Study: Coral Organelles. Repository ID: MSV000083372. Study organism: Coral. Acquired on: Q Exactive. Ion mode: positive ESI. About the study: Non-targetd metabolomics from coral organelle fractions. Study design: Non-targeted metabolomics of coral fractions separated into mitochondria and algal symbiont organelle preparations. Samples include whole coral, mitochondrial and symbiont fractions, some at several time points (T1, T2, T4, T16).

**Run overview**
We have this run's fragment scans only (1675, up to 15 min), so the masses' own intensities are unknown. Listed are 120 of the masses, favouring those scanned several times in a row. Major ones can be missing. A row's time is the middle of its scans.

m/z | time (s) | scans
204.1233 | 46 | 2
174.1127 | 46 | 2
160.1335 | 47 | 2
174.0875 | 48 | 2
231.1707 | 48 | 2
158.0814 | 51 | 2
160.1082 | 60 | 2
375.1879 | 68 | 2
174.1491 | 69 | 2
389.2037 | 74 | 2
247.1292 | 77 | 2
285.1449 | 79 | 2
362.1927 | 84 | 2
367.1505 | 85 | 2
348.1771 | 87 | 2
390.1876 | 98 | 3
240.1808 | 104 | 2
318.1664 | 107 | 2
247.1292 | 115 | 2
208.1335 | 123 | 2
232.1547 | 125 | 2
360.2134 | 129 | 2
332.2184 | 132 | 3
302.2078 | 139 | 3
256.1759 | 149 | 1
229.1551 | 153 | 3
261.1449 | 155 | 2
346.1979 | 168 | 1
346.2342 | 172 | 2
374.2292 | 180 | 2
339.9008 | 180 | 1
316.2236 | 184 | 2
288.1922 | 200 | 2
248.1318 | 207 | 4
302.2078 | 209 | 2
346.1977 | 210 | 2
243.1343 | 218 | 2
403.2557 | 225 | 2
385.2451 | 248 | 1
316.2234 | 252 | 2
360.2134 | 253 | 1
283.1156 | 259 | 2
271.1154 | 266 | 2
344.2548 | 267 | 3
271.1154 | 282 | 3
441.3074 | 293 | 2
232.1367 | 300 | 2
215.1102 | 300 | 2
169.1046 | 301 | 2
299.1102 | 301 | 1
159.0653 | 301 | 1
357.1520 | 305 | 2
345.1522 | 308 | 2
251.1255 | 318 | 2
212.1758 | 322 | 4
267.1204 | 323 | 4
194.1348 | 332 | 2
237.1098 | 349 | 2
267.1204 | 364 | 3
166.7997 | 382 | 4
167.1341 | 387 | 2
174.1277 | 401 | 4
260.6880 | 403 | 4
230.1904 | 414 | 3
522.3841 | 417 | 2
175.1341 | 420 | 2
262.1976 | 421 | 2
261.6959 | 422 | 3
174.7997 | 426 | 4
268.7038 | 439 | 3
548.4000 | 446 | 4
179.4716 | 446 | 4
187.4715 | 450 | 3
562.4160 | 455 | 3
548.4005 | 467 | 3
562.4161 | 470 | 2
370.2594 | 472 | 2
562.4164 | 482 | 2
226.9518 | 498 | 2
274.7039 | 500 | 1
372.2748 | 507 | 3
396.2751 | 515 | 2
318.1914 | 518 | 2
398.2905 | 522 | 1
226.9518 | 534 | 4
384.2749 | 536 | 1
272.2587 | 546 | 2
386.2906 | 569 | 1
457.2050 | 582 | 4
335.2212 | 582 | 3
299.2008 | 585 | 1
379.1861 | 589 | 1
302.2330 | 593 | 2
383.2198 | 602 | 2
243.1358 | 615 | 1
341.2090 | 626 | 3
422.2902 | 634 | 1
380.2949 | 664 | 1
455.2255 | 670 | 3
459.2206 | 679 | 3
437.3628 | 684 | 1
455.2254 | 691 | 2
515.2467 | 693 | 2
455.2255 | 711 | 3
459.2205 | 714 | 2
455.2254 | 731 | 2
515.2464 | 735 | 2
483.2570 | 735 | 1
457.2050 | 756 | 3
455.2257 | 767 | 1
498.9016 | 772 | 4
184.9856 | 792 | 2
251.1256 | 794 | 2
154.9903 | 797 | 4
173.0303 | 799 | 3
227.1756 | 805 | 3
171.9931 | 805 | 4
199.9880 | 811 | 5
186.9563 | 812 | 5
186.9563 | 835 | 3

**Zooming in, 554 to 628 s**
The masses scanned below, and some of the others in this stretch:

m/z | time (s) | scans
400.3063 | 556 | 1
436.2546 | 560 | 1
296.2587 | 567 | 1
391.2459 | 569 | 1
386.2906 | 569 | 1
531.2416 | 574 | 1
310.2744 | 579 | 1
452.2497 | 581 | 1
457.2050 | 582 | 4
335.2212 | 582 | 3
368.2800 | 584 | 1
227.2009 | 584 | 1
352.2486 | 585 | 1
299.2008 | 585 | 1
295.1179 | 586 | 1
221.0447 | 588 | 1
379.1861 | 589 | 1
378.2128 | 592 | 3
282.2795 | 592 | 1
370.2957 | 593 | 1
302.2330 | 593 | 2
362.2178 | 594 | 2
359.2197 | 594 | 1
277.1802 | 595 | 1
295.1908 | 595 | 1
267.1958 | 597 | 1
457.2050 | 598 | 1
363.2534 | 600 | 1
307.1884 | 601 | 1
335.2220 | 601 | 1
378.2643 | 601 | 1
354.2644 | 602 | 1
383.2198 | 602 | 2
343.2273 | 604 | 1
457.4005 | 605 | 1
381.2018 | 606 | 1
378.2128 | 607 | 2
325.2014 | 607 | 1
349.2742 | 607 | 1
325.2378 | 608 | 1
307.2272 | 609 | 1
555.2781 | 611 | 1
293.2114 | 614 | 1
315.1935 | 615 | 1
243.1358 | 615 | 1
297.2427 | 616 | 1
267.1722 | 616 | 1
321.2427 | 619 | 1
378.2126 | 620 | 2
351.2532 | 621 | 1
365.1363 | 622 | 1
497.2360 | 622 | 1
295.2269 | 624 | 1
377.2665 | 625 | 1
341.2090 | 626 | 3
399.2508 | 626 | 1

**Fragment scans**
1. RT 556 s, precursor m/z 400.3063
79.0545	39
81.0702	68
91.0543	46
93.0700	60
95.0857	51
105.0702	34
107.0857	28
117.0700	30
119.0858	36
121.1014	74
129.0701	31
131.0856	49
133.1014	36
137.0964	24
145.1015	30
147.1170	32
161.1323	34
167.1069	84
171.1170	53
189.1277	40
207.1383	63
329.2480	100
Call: Composition C22H42NO5+; not identified further.
Fragment ions: 79.0545 C6H7+; 81.0702 C6H9+; 91.0543 C7H7+; 93.0700 C7H9+; 95.0857 C7H11+; 105.0702 C8H9+; 107.0857 C8H11+; 117.0700 C9H9+; 119.0858 C9H11+; 121.1014 C9H13+; 129.0701 C10H9+; 131.0856 C10H11+; 133.1014 C10H13+; 137.0964 C9H13O+; 145.1015 C11H13+; 147.1170 C11H15+; 161.1323 C12H17+; 167.1069 C10H15O2+; 171.1170 C13H15+; 189.1277 C13H17O+; 207.1383 C13H19O2+; 329.2480 C22H33O2+

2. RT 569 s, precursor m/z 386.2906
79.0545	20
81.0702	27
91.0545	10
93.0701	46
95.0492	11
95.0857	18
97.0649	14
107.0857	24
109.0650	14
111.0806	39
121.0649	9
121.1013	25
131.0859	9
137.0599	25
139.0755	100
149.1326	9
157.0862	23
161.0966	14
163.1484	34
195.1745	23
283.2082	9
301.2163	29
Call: Composition C21H40NO5+; not identified further.
Fragment ions: 79.0545 C6H7+; 81.0702 C6H9+; 91.0545 C7H7+; 93.0701 C7H9+; 95.0492 C6H7O+; 95.0857 C7H11+; 97.0649 C6H9O+; 107.0857 C8H11+; 109.0650 C7H9O+; 111.0806 C7H11O+; 121.0649 C8H9O+; 121.1013 C9H13+; 131.0859 C10H11+; 137.0599 C8H9O2+; 139.0755 C8H11O2+; 149.1326 C11H17+; 157.0862 C8H13O3+; 161.0966 C11H13O+; 163.1484 C12H19+; 195.1745 C13H23O+ loss of C8H17NO4; 301.2163 C20H29O2+

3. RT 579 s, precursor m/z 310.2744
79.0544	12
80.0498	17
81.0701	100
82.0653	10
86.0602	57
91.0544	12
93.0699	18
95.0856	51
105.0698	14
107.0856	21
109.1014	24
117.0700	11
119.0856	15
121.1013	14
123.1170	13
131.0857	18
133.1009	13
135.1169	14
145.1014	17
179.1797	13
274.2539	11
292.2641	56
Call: Composition C19H36NO2+; not identified further.
Fragment ions: 79.0544 C6H7+; 80.0498 C5H6N+; 81.0701 C6H9+; 82.0653 C5H8N+; 86.0602 C4H8NO+; 91.0544 C7H7+; 93.0699 C7H9+; 95.0856 C7H11+; 105.0698 C8H9+; 107.0856 C8H11+; 109.1014 C8H13+; 117.0700 C9H9+; 119.0856 C9H11+; 121.1013 C9H13+ loss of C10H23NO2; 123.1170 C9H15+ loss of C10H21NO2; 131.0857 C10H11+; 133.1009 C10H13+; 135.1169 C10H15+ loss of C9H21NO2; 145.1014 C11H13+; 179.1797 C13H23+ loss of C6H13NO2; 274.2539 C19H32N+ loss of 2 H2O; 292.2641 C19H34NO+ loss of H2O

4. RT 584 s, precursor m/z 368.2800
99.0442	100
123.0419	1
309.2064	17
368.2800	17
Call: Composition C21H38NO4+; not identified further.
Fragment ions: 99.0442 C5H7O2+; 309.2064 C18H29O4+ loss of C3H9N; 368.2800 precursor

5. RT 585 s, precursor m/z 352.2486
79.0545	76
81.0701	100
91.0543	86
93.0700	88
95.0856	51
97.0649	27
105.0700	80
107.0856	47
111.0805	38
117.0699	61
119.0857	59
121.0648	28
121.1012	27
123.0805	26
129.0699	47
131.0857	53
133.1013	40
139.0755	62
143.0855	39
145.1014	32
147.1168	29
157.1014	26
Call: Likely formula C20H30O4 ([M+NH4]+, ion C20H34NO4+).
Fragment ions: 79.0545 C6H7+; 81.0701 C6H9+; 91.0543 C7H7+; 93.0700 C7H9+; 95.0856 C7H11+; 97.0649 C6H9O+; 105.0700 C8H9+; 107.0856 C8H11+; 111.0805 C7H11O+; 117.0699 C9H9+; 119.0857 C9H11+; 121.0648 C8H9O+; 121.1012 C9H13+; 123.0805 C8H11O+; 129.0699 C10H9+; 131.0857 C10H11+; 133.1013 C10H13+; 139.0755 C8H11O2+; 143.0855 C11H11+; 145.1014 C11H13+; 147.1168 C11H15+; 157.1014 C12H13+

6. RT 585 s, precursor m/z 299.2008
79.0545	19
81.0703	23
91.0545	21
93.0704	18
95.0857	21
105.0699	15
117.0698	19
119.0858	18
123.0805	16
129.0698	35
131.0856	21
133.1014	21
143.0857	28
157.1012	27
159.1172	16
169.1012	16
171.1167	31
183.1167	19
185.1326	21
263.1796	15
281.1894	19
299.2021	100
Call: Composition C20H27O2+; not identified further.
Fragment ions: 79.0545 C6H7+; 81.0703 C6H9+; 91.0545 C7H7+; 93.0704 C7H9+; 95.0857 C7H11+; 105.0699 C8H9+ loss of C12H18O2; 117.0698 C9H9+ loss of C11H18O2; 119.0858 C9H11+ loss of C11H16O2; 123.0805 C8H11O+ loss of C12H16O; 129.0698 C10H9+ loss of C10H18O2; 131.0856 C10H11+ loss of C10H16O2; 133.1014 C10H13+ loss of C10H14O2; 143.0857 C11H11+ loss of C9H16O2; 157.1012 C12H13+ loss of C8H14O2; 159.1172 C12H15+ loss of C8H12O2; 169.1012 C13H13+ loss of C7H14O2; 171.1167 C13H15+ loss of C7H12O2; 183.1167 C14H15+ loss of C6H12O2; 185.1326 C14H17+ loss of C6H10O2; 263.1796 C20H23+ loss of 2 H2O; 281.1894 C20H25O+ loss of H2O; 299.2021 precursor

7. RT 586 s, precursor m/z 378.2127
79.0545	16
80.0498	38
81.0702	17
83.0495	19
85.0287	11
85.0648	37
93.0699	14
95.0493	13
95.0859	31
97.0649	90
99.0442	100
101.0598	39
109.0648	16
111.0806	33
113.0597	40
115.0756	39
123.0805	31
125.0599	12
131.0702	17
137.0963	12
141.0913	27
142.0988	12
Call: Ion formula probably C17H32NO8+.
Fragment ions: 79.0545 C6H7+; 81.0702 C6H9+; 83.0495 C5H7O+; 85.0287 C4H5O2+; 85.0648 C5H9O+; 93.0699 C7H9+; 95.0493 C6H7O+; 95.0859 C7H11+; 97.0649 C6H9O+; 99.0442 C5H7O2+; 101.0598 C5H9O2+; 109.0648 C7H9O+; 111.0806 C7H11O+; 113.0597 C6H9O2+; 115.0756 C6H11O2+; 123.0805 C8H11O+; 125.0599 C7H9O2+; 131.0702 C6H11O3+; 137.0963 C9H13O+; 141.0913 C8H13O2+

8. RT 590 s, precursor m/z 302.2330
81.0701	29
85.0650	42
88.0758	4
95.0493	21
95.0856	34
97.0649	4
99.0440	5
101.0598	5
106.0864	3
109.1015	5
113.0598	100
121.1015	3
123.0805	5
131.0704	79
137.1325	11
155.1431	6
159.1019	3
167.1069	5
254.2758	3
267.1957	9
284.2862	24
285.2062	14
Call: Composition C16H32NO4+; not identified further.
Fragment ions: 81.0701 C6H9+; 85.0650 C5H9O+; 95.0493 C6H7O+; 95.0856 C7H11+; 97.0649 C6H9O+; 99.0440 C5H7O2+; 101.0598 C5H9O2+; 109.1015 C8H13+ loss of C8H19NO4; 113.0598 C6H9O2+ loss of C10H23NO2; 123.0805 C8H11O+; 131.0704 C6H11O3+ loss of C10H21NO; 137.1325 C10H17+ loss of C6H15NO4; 155.1431 C10H19O+ loss of C6H13NO3; 267.1957 C16H27O3+ loss of H2O + NH3; 285.2062 C16H29O4+ loss of NH3

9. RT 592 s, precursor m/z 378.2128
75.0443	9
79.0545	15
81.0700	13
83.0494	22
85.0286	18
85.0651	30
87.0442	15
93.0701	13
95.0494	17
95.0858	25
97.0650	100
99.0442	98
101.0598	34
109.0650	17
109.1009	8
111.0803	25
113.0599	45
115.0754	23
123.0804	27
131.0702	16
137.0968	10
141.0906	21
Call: Composition C17H32NO8+; not identified further.
Fragment ions: 75.0443 C3H7O2+; 79.0545 C6H7+; 81.0700 C6H9+; 83.0494 C5H7O+; 85.0286 C4H5O2+; 85.0651 C5H9O+; 87.0442 C4H7O2+; 93.0701 C7H9+; 95.0494 C6H7O+; 95.0858 C7H11+; 97.0650 C6H9O+; 99.0442 C5H7O2+; 101.0598 C5H9O2+; 109.0650 C7H9O+; 109.1009 C8H13+; 111.0803 C7H11O+; 113.0599 C6H9O2+; 115.0754 C6H11O2+; 123.0804 C8H11O+; 131.0702 C6H11O3+; 137.0968 C9H13O+; 141.0906 C8H13O2+
Possible structures for C17H28O8 [M+NH4]+ (probability): C(OCC(COCC1CO1)(COCC1CO1)COCC1CO1)C1CO1: 25%; something else: 75%

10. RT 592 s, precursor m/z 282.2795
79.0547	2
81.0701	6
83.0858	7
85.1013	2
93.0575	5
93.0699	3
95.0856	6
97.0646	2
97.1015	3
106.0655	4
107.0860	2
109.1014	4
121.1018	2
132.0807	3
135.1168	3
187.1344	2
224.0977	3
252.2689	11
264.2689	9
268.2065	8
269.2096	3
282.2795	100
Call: Composition C18H36NO+; not identified further.
Fragment ions: 79.0547 C6H7+; 81.0701 C6H9+; 83.0858 C6H11+ loss of C12H25NO; 85.1013 C6H13+ loss of C12H23NO; 93.0699 C7H9+; 95.0856 C7H11+ loss of C11H25NO; 97.0646 C6H9O+ loss of C12H27N; 97.1015 C7H13+ loss of C11H23NO; 107.0860 C8H11+; 109.1014 C8H13+ loss of C10H23NO; 121.1018 C9H13+; 135.1168 C10H15+; 252.2689 C17H34N+ loss of CH2O; 264.2689 C18H34N+ loss of H2O; 282.2795 precursor

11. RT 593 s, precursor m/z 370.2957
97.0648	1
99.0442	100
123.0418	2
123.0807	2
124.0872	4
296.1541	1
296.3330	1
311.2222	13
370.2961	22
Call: Likely formula C21H40NO4 ([M]+, ion C21H40NO4+).
Fragment ions: 99.0442 C5H7O2+; 311.2222 C18H31O4+ loss of C3H9N; 370.2961 precursor
Possible structures for C21H40NO4 [M]+ (probability): CCCC=CCCCCCCCC(=O)OC(CC[N+](C)(C)C)CC(=O)O (in silico): 14%; something else: 86%

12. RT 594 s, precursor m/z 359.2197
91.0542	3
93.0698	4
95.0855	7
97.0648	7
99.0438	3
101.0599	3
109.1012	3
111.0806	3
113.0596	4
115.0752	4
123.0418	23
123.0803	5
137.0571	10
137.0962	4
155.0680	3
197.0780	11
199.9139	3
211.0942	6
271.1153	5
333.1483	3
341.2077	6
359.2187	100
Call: Ion formula probably C20H32NaO4+.
Fragment ions: 91.0542 C7H7+; 93.0698 C7H9+; 95.0855 C7H11+; 97.0648 C6H9O+; 99.0438 C5H7O2+; 101.0599 C5H9O2+; 109.1012 C8H13+; 111.0806 C7H11O+; 113.0596 C6H9O2+; 115.0752 C6H11O2+; 123.0418 C5H8NaO2+; 123.0803 C8H11O+; 137.0571 C6H10NaO2+; 137.0962 C9H13O+; 155.0680 C6H12NaO3+; 197.0780 C8H14NaO4+ loss of C12H18; 211.0942 C9H16NaO4+ loss of C11H16; 341.2077 C20H30NaO3+ loss of H2O; 359.2187 precursor

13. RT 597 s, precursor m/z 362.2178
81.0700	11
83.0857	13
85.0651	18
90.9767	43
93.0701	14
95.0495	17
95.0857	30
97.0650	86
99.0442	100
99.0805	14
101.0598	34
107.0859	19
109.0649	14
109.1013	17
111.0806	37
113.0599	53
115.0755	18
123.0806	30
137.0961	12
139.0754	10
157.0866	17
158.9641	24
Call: Likely formula C17H28O7 ([M+NH4]+, ion C17H32NO7+).
Fragment ions: 81.0700 C6H9+; 83.0857 C6H11+; 85.0651 C5H9O+; 93.0701 C7H9+; 95.0495 C6H7O+; 95.0857 C7H11+; 97.0650 C6H9O+; 99.0442 C5H7O2+; 99.0805 C6H11O+; 101.0598 C5H9O2+; 107.0859 C8H11+; 109.0649 C7H9O+; 109.1013 C8H13+; 111.0806 C7H11O+; 113.0599 C6H9O2+; 115.0755 C6H11O2+; 123.0806 C8H11O+; 137.0961 C9H13O+; 139.0754 C8H11O2+; 157.0866 C8H13O3+

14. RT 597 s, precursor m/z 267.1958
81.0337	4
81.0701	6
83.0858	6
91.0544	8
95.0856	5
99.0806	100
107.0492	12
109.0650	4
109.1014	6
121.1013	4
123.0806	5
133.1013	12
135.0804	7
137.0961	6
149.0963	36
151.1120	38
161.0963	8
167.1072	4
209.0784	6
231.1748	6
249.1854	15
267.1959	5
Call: Composition C16H27O3+; not identified further.
Fragment ions: 81.0701 C6H9+ loss of C10H18O3; 83.0858 C6H11+ loss of C10H16O3; 91.0544 C7H7+ loss of C9H20O3; 95.0856 C7H11+ loss of C9H16O3; 99.0806 C6H11O+ loss of C10H16O2; 107.0492 C7H7O+ loss of C9H20O2; 109.1014 C8H13+ loss of C8H14O3; 123.0806 C8H11O+ loss of C8H16O2; 133.1013 C10H13+ loss of C6H14O3; 135.0804 C9H11O+ loss of C7H16O2; 137.0961 C9H13O+ loss of C7H14O2; 149.0963 C10H13O+ loss of C6H14O2; 151.1120 C10H15O+ loss of C6H12O2; 167.1072 C10H15O2+ loss of C6H12O; 231.1748 C16H23O+ loss of 2 H2O; 249.1854 C16H25O2+ loss of H2O; 267.1959 precursor

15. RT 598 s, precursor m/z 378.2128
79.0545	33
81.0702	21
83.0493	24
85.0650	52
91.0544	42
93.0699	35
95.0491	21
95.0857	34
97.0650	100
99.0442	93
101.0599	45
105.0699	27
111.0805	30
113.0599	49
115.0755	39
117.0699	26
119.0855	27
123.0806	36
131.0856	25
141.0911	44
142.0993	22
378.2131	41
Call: Composition C17H32NO8+; not identified further.
Fragment ions: 79.0545 C6H7+; 81.0702 C6H9+; 83.0493 C5H7O+; 85.0650 C5H9O+; 91.0544 C7H7+; 93.0699 C7H9+; 95.0491 C6H7O+; 95.0857 C7H11+; 97.0650 C6H9O+; 99.0442 C5H7O2+; 101.0599 C5H9O2+; 105.0699 C8H9+; 111.0805 C7H11O+; 113.0599 C6H9O2+; 115.0755 C6H11O2+; 117.0699 C9H9+; 119.0855 C9H11+; 123.0806 C8H11O+; 131.0856 C10H11+; 141.0911 C8H13O2+; 378.2131 precursor
Possible structures for C17H28O8 [M+NH4]+ (probability): C(OCC(COCC1CO1)(COCC1CO1)COCC1CO1)C1CO1: 25%; something else: 75%

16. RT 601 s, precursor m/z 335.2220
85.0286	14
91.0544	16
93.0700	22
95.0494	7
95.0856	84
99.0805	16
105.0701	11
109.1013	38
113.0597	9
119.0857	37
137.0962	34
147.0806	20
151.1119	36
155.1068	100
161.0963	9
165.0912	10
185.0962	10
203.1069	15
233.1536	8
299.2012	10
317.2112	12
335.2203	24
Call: Composition C20H31O4+; not identified further.
Fragment ions: 85.0286 C4H5O2+; 91.0544 C7H7+; 93.0700 C7H9+; 95.0494 C6H7O+; 95.0856 C7H11+; 99.0805 C6H11O+; 105.0701 C8H9+; 109.1013 C8H13+; 113.0597 C6H9O2+; 119.0857 C9H11+; 137.0962 C9H13O+ loss of C11H18O3; 147.0806 C10H11O+ loss of C10H20O3; 151.1119 C10H15O+ loss of C10H16O3; 155.1068 C9H15O2+ loss of C11H16O2; 161.0963 C11H13O+ loss of C9H18O3; 165.0912 C10H13O2+ loss of C10H18O2; 203.1069 C13H15O2+ loss of C7H16O2; 233.1536 C15H21O2+ loss of C5H10O2; 299.2012 C20H27O2+ loss of 2 H2O; 317.2112 C20H29O3+ loss of H2O; 335.2203 precursor

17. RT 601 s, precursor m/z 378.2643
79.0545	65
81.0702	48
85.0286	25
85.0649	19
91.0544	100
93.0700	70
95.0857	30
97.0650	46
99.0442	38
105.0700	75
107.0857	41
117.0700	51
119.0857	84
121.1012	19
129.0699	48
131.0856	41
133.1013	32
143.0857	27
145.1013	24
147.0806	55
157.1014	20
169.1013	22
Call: Composition C22H36NO4+; not identified further.
Fragment ions: 79.0545 C6H7+; 81.0702 C6H9+; 85.0286 C4H5O2+; 85.0649 C5H9O+; 91.0544 C7H7+; 93.0700 C7H9+; 95.0857 C7H11+; 97.0650 C6H9O+; 99.0442 C5H7O2+; 105.0700 C8H9+; 107.0857 C8H11+; 117.0700 C9H9+; 119.0857 C9H11+; 121.1012 C9H13+; 129.0699 C10H9+; 131.0856 C10H11+; 133.1013 C10H13+; 143.0857 C11H11+; 145.1013 C11H13+; 147.0806 C10H11O+; 157.1014 C12H13+; 169.1013 C13H13+

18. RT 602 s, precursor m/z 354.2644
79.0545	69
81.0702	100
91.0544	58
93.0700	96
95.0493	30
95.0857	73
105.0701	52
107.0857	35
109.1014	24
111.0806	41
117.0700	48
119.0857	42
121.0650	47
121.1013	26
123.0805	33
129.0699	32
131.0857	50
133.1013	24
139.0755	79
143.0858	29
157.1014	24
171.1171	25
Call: Composition C20H36NO4+; not identified further.
Fragment ions: 79.0545 C6H7+; 81.0702 C6H9+; 91.0544 C7H7+; 93.0700 C7H9+; 95.0493 C6H7O+; 95.0857 C7H11+; 105.0701 C8H9+; 107.0857 C8H11+; 109.1014 C8H13+; 111.0806 C7H11O+; 117.0700 C9H9+; 119.0857 C9H11+; 121.0650 C8H9O+; 121.1013 C9H13+; 123.0805 C8H11O+; 129.0699 C10H9+; 131.0857 C10H11+; 133.1013 C10H13+; 139.0755 C8H11O2+; 143.0858 C11H11+; 157.1014 C12H13+; 171.1171 C13H15+

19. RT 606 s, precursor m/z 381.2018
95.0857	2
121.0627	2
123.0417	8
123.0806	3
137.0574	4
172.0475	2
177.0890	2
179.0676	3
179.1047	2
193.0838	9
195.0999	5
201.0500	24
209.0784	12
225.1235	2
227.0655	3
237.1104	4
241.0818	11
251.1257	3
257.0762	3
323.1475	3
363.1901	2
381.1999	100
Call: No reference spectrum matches. No formula scored well. Small ions: 123.0806 C8H11O+, 95.0857 C7H11+.

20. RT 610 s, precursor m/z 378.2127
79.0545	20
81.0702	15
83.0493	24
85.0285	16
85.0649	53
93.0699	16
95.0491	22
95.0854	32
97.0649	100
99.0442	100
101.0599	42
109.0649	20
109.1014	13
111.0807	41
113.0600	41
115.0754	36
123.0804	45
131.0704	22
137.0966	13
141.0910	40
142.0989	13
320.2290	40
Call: Composition C17H32NO8+; not identified further.
Fragment ions: 79.0545 C6H7+; 81.0702 C6H9+; 83.0493 C5H7O+; 85.0285 C4H5O2+; 85.0649 C5H9O+; 93.0699 C7H9+; 95.0491 C6H7O+; 95.0854 C7H11+; 97.0649 C6H9O+; 99.0442 C5H7O2+; 101.0599 C5H9O2+; 109.0649 C7H9O+; 109.1014 C8H13+; 111.0807 C7H11O+; 113.0600 C6H9O2+; 115.0754 C6H11O2+; 123.0804 C8H11O+; 131.0704 C6H11O3+; 137.0966 C9H13O+; 141.0910 C8H13O2+
Possible structures for C17H28O8 [M+NH4]+ (probability): C(OCC(COCC1CO1)(COCC1CO1)COCC1CO1)C1CO1: 25%; something else: 75%

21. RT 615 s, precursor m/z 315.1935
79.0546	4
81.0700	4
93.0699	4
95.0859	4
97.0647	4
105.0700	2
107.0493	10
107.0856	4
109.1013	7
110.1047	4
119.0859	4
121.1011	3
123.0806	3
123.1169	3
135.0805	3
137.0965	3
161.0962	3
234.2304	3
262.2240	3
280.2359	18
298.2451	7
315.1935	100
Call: Ion formula probably C18H28NaO3+. Another ion of the same compound would help confirm this.
Fragment ions: 79.0546 C6H7+; 81.0700 C6H9+; 93.0699 C7H9+; 95.0859 C7H11+; 97.0647 C6H9O+; 105.0700 C8H9+; 107.0493 C7H7O+; 107.0856 C8H11+; 109.1013 C8H13+; 119.0859 C9H11+ loss of C9H17NaO3; 121.1011 C9H13+ loss of C9H15NaO3; 123.0806 C8H11O+ loss of C10H17NaO2; 123.1169 C9H15+ loss of C9H13NaO3; 135.0805 C9H11O+ loss of C9H17NaO2; 137.0965 C9H13O+ loss of C9H15NaO2; 161.0962 C11H13O+ loss of C7H15NaO2; 315.1935 precursor

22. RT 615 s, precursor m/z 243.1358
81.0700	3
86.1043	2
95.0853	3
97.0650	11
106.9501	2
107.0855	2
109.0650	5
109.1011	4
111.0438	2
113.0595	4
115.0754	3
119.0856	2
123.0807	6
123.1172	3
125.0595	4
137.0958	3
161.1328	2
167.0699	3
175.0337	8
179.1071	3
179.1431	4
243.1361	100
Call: Tentatively 2,6-Di-tert-butyl-1,4-benzoquinone, CC(C)(C)C1=CC(=O)C=C(C(C)(C)C)C1=O (C14H20O2, [M+Na]+). Another ion of the same compound would help confirm this.
Fragment ions: 81.0700 C6H9+ loss of C8H11NaO2; 95.0853 C7H11+ loss of C7H9NaO2; 97.0650 C6H9O+ loss of C8H11NaO; 107.0855 C8H11+ loss of C6H9NaO2; 109.0650 C7H9O+ loss of C7H11NaO; 109.1011 C8H13+ loss of C6H7NaO2; 111.0438 C6H7O2+ loss of C8H13Na; 113.0595 C6H9O2+ loss of C8H11Na; 115.0754 C6H11O2+ loss of C8H9Na; 119.0856 C9H11+ loss of C5H9NaO2; 123.0807 C8H11O+ loss of C6H9NaO; 123.1172 C9H15+ loss of C5H5NaO2; 125.0595 C7H9O2+ loss of C7H11Na; 137.0958 C9H13O+ loss of C5H7NaO; 161.1328 C12H17+ loss of C2H3NaO2; 179.1071 C11H15O2+ loss of C3H5Na; 179.1431 C12H19O+ loss of C2HNaO; 243.1361 precursor

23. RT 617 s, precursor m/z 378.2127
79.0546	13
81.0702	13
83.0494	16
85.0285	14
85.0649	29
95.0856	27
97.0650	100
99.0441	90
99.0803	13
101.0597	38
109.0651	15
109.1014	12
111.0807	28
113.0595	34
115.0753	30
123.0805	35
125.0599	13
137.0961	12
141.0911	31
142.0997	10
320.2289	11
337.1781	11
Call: Composition C17H32NO8+; not identified further.
Fragment ions: 79.0546 C6H7+; 81.0702 C6H9+; 83.0494 C5H7O+; 85.0285 C4H5O2+; 85.0649 C5H9O+; 95.0856 C7H11+; 97.0650 C6H9O+; 99.0441 C5H7O2+; 99.0803 C6H11O+; 101.0597 C5H9O2+; 109.0651 C7H9O+; 109.1014 C8H13+; 111.0807 C7H11O+; 113.0595 C6H9O2+; 115.0753 C6H11O2+; 123.0805 C8H11O+; 125.0599 C7H9O2+; 137.0961 C9H13O+; 141.0911 C8H13O2+
Possible structures for C17H28O8 [M+NH4]+ (probability): C(OCC(COCC1CO1)(COCC1CO1)COCC1CO1)C1CO1: 25%; something else: 75%

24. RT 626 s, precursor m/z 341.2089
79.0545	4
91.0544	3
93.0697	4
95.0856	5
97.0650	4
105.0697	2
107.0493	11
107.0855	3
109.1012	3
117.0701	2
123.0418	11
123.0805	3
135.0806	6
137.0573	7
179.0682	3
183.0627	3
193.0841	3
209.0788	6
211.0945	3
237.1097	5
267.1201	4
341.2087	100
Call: Likely formula C20H30O3 ([M+Na]+, ion C20H30NaO3+).
Fragment ions: 79.0545 C6H7+; 91.0544 C7H7+; 93.0697 C7H9+; 95.0856 C7H11+; 97.0650 C6H9O+; 105.0697 C8H9+; 107.0493 C7H7O+; 107.0855 C8H11+; 109.1012 C8H13+; 117.0701 C9H9+; 123.0418 C5H8NaO2+; 123.0805 C8H11O+; 135.0806 C9H11O+; 137.0573 C6H10NaO2+; 179.0682 C8H12NaO3+ loss of C12H18; 193.0841 C9H14NaO3+ loss of C11H16; 341.2087 precursor

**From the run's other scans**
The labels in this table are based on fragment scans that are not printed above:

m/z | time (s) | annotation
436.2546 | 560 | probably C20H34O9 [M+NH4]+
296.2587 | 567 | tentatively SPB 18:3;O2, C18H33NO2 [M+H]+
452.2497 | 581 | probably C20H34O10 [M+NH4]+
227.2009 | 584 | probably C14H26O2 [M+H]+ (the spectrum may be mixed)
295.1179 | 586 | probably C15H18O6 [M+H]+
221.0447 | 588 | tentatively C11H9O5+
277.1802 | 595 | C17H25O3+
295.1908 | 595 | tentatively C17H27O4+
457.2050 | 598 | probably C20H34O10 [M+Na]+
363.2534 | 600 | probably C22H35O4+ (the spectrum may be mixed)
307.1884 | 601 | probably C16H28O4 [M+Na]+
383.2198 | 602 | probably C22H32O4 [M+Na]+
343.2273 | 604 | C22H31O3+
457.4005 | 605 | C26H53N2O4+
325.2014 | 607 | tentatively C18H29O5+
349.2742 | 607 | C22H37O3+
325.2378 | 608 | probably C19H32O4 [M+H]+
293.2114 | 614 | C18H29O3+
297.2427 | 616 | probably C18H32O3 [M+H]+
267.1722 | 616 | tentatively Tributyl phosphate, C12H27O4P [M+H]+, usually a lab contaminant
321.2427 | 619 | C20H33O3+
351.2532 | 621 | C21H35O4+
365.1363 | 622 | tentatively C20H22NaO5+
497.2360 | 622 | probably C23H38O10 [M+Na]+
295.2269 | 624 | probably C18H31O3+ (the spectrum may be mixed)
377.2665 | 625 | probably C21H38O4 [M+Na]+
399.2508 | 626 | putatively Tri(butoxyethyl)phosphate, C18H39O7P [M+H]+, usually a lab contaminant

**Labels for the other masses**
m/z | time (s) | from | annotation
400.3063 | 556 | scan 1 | C22H42NO5+
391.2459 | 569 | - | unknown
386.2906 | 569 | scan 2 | C21H40NO5+
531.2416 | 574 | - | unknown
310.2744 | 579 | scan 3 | C19H36NO2+
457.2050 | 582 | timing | probably [M+Na]+ of the molecule that gives 452.2497 (C20H34O10)
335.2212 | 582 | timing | probably [M+H]+ of the molecule that gives 352.2486 (C20H30O4)
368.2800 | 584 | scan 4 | C21H38NO4+
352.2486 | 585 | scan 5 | probably C20H30O4 [M+NH4]+
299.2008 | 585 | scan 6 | C20H27O2+
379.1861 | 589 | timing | probably [M+2Na-H]+ of the molecule that gives 352.2486 (C20H30O4)
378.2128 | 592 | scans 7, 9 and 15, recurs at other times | tentatively C17H32NO8+ (perhaps background, or a peak's tail)
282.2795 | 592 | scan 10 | C18H36NO+
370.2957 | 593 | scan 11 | probably C21H40NO4 [M]+
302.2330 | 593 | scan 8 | C16H32NO4+
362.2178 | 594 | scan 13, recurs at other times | probably C17H28O7 [M+NH4]+ (perhaps background, or a peak's tail)
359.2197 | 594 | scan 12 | tentatively C20H32NaO4+
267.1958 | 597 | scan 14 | C16H27O3+
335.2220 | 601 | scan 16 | C20H31O4+
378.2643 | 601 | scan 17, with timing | probably [M+NH4]+ of the molecule that gives 383.2198 (C22H32O4)
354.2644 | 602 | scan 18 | C20H36NO4+
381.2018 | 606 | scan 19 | unknown
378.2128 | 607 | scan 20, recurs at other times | C17H32NO8+ (perhaps background, or a peak's tail)
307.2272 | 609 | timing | probably [M+H-H2O]+ of the molecule that gives 325.2378 (C19H32O4)
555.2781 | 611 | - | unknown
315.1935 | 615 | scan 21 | tentatively C18H28NaO3+
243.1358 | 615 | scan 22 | tentatively 2,6-Di-tert-butyl-1,4-benzoquinone, C14H20O2 [M+Na]+, usually a lab contaminant
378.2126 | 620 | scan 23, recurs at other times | C17H32NO8+ (perhaps background, or a peak's tail)
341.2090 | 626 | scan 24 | probably C20H30O3 [M+Na]+

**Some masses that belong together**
- At 581 s, 2 masses probably come from one molecule, C20H34O10: 452.2497 [M+NH4]+ and 457.2050 [M+Na]+.
- At 585 s, 3 masses probably come from one molecule, C20H30O4: 352.2486 [M+NH4]+, 335.2212 [M+H]+ and 379.1861 [M+2Na-H]+.
- At 602 s, 2 masses probably come from one molecule, C22H32O4: 383.2198 [M+Na]+ and 378.2643 [M+NH4]+.
- At 608 s, 2 masses probably come from one molecule, C19H32O4: 325.2378 [M+H]+ and 307.2272 [M+H-H2O]+.